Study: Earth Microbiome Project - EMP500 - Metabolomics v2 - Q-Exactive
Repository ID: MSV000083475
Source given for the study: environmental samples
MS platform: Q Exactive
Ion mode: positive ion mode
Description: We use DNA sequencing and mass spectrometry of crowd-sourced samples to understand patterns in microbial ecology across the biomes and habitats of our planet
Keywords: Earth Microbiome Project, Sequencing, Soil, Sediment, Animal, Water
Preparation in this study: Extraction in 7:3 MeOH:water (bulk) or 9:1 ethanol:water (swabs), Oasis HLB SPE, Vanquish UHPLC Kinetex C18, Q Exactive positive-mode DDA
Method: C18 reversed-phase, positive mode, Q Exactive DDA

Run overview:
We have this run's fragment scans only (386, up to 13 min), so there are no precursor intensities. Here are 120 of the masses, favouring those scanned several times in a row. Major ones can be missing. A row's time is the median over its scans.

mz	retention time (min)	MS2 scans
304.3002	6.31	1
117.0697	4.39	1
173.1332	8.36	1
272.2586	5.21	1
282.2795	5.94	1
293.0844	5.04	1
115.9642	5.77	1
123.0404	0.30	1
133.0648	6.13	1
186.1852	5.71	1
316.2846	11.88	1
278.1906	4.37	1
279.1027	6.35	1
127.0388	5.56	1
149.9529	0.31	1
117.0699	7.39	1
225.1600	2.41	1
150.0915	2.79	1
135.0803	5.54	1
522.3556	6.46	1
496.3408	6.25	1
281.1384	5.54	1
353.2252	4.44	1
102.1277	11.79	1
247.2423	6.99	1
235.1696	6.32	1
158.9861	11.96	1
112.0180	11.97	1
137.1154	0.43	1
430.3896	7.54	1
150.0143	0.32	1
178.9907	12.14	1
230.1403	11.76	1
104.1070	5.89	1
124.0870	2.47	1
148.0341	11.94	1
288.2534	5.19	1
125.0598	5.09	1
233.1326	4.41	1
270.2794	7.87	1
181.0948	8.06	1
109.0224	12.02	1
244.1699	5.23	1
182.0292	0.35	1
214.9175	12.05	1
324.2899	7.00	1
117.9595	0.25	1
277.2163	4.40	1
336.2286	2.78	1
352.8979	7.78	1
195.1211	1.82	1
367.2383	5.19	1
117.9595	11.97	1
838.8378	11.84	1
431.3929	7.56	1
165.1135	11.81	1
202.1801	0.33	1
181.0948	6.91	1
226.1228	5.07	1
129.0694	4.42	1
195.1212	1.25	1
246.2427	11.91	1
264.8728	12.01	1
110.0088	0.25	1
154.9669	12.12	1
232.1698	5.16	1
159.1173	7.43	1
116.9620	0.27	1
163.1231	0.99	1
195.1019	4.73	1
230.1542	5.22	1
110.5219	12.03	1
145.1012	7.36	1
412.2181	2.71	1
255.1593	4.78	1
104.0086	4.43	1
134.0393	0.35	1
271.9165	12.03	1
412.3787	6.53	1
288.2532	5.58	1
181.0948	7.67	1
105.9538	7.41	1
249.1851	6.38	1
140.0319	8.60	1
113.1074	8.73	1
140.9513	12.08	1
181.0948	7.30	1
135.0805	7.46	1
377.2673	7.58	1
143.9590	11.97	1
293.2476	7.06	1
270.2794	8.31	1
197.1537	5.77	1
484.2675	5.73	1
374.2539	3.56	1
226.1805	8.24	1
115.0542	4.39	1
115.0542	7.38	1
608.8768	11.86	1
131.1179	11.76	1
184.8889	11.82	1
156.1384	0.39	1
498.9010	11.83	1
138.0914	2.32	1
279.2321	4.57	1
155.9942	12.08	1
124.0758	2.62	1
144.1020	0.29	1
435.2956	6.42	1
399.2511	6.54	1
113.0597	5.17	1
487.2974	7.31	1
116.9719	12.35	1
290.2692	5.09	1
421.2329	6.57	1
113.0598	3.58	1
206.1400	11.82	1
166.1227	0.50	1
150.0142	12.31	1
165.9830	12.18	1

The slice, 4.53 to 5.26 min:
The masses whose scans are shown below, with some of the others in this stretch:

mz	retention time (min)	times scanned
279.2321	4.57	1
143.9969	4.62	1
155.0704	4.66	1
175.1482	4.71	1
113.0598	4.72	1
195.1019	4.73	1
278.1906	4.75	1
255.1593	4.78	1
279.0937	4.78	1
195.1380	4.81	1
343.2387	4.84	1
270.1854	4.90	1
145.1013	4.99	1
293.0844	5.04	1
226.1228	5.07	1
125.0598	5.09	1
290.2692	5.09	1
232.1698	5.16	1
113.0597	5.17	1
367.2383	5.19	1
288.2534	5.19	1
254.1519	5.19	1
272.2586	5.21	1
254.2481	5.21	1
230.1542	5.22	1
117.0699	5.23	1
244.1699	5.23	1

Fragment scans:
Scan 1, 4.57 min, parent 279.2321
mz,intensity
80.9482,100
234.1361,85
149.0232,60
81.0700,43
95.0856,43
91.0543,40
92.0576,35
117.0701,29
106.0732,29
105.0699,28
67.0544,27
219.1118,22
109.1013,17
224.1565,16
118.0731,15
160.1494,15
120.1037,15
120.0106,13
Composition C18H31O2+; not identified further.

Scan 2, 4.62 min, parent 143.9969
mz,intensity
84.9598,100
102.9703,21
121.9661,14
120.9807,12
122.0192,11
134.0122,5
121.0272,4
Reads as inorganic or metal-containing ion.

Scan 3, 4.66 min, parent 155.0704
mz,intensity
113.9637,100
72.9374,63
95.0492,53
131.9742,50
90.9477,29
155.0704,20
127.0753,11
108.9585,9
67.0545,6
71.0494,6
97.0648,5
Composition C8H11O3+; not identified further. Much of the strong signal is not assigned to this ion.

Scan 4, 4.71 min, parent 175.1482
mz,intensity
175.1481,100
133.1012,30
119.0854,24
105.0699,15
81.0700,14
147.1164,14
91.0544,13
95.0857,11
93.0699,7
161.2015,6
Composition C13H19+; not identified further.
Ranked candidates for C13H20O [M+H-H2O]+:
2,5,5-trimethyl-1,3,6,7-tetrahydronaphthalen-2-ol, CC1(O)CC=C2C(=CCCC2(C)C)C1 0.12
CC1=CC2=CC(O)CC(C)(C)C2CC1 (in silico) 0.03
other 0.85
Peak assignments:
175.1481 = C13H19+ precursor
147.1164 = C11H15+
133.1012 = C10H13+
119.0854 = C9H11+
105.0699 = C8H9+
95.0857 = C7H11+
93.0699 = C7H9+
91.0544 = C7H7+
81.0700 = C6H9+

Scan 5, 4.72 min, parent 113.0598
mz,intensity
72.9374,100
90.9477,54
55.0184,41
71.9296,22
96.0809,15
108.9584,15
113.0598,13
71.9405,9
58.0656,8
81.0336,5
Composition C6H9O2+; not identified further. A better scan would help confirm this. Much of the strong signal is not assigned to this ion.

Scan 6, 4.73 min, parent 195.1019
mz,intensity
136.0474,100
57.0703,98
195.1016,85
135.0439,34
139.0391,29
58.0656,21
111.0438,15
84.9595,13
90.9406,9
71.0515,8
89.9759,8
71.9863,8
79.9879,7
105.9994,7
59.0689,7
Tentative composition C11H15O3+.
Peak assignments:
195.1016 = C11H15O3+ precursor
139.0391 = C7H7O3+
135.0439 = C8H7O2+
111.0438 = C6H7O2+
57.0703 = C4H9+

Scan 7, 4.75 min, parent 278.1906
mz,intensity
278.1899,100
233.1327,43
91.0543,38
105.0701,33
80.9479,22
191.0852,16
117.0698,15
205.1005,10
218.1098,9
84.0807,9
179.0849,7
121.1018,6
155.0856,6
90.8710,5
Amitriptyline, C20H23N, [M+H]+, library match (level 2). SMILES CN(C)CCC=C1c2ccccc2CCc2ccccc21.
Peak assignments:
278.1899 = C20H24N+ precursor
233.1327 = C18H17+
218.1098 = C17H14+•
205.1005 = C16H13+ from *C=C1c2ccccc2CCc2ccccc21
191.0852 = C15H11+
179.0849 = C14H11+
155.0856 = C12H11+
117.0698 = C9H9+
105.0701 = C8H9+
91.0543 = C7H7+ benzyl/tropylium
84.0807 = C5H10N+

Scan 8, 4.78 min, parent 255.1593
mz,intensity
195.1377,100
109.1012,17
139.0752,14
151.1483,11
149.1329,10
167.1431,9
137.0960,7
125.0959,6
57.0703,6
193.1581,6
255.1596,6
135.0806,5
Composition C14H23O4+; not identified further.
Peak assignments:
255.1596 = C14H23O4+ precursor
195.1377 = C12H19O2+
193.1581 = C13H21O+
167.1431 = C11H19O+
151.1483 = C11H19+
149.1329 = C11H17+
139.0752 = C8H11O2+
137.0960 = C9H13O+
135.0806 = C9H11O+
125.0959 = C8H13O+
109.1012 = C8H13+
57.0703 = C4H9+

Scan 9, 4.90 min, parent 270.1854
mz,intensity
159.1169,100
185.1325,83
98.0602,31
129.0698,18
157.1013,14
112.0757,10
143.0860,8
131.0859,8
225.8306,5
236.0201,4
Ion C18H24NO+, likely [M+H]+ of C18H23NO; structure open.
Ranked candidates for C18H23NO [M+H]+:
CC1C2Cc3ccccc3C1(C)CCN2C(=O)C1CC1 0.50
Cc1cccc2c1C1(C)CCN3C(=O)CCC3C1CC2 0.03
Cc1ccc2c(c1)C1(C)CCN3C(=O)CCC3C1CC2 0.03
other 0.44
Peak assignments:
185.1325 = C14H17+
159.1169 = C12H15+
157.1013 = C12H13+
143.0860 = C11H11+
131.0859 = C10H11+
129.0698 = C10H9+
112.0757 = C6H10NO+
98.0602 = C5H8NO+

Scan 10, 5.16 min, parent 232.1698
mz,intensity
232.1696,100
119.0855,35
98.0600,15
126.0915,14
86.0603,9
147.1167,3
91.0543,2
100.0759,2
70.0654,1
Composition C15H22NO+; not identified further. Class: Benzene and substituted derivatives.
Peak assignments:
232.1696 = C15H22NO+ precursor
147.1167 = C11H15+
126.0915 = C7H12NO+
119.0855 = C9H11+
100.0759 = C5H10NO+
98.0600 = C5H8NO+
91.0543 = C7H7+
86.0603 = C4H8NO+
70.0654 = C4H8N+

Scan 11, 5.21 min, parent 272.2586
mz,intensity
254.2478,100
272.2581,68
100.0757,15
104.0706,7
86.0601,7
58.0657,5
Ion C16H34NO2+, likely [M+H]+ of C16H33NO2; structure open.
Ranked candidates for C16H33NO2 [M+H]+:
CCCCCCCCCCCCN1CCOC(O)C1 (in silico) 0.11
other 0.89
Peak assignments:
272.2581 = C16H34NO2+ precursor
254.2478 = C16H32NO+
104.0706 = C4H10NO2+
100.0757 = C5H10NO+
86.0601 = C4H8NO+
58.0657 = C3H8N+

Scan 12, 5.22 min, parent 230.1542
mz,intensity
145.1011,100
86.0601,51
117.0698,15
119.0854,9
Composition C15H20NO+; not identified further.
Peak assignments:
145.1011 = C11H13+
119.0854 = C9H11+
117.0698 = C9H9+
86.0601 = C4H8NO+

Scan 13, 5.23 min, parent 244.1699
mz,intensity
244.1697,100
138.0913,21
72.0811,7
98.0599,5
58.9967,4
Composition C16H22NO+; not identified further.
Peak assignments:
244.1697 = C16H22NO+ precursor
138.0913 = C8H12NO+
98.0599 = C5H8NO+
72.0811 = C4H10N+

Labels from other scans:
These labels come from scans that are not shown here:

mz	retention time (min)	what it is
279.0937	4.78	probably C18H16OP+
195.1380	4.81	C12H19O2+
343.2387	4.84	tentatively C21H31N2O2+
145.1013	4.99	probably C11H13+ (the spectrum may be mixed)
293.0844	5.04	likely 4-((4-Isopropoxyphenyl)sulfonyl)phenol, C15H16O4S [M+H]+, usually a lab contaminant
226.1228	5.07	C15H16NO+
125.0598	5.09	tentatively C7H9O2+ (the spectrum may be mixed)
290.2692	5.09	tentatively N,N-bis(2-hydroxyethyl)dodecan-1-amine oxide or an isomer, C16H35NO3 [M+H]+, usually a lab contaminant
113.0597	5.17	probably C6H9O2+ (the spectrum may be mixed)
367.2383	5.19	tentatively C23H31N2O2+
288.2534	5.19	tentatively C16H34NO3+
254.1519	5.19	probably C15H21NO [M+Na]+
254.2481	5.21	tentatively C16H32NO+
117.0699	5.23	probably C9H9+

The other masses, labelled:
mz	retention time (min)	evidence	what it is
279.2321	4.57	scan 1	probably C18H31O2+
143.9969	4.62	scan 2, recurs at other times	probably an inorganic or metal-containing ion (perhaps background, or a peak's tail)
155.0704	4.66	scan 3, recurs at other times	probably C8H11O3+ (the spectrum may be mixed) (perhaps background, or a peak's tail)
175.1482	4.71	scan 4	C13H19+
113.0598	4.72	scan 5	probably C6H9O2+ (the spectrum may be mixed)
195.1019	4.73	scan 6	tentatively C11H15O3+
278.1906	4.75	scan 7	putatively Amitriptyline, C20H23N [M+H]+
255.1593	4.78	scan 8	C14H23O4+
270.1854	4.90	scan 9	probably C18H23NO [M+H]+
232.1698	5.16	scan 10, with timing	probably [M+H]+ of the molecule that gives 254.1519 (C15H21NO)
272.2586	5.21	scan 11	probably C16H33NO2 [M+H]+
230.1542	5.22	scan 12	C15H20NO+
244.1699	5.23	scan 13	C16H22NO+

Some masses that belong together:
- At 5.19 min, 2 masses probably come from one molecule, C15H21NO: 254.1519 [M+Na]+ and 232.1698 [M+H]+.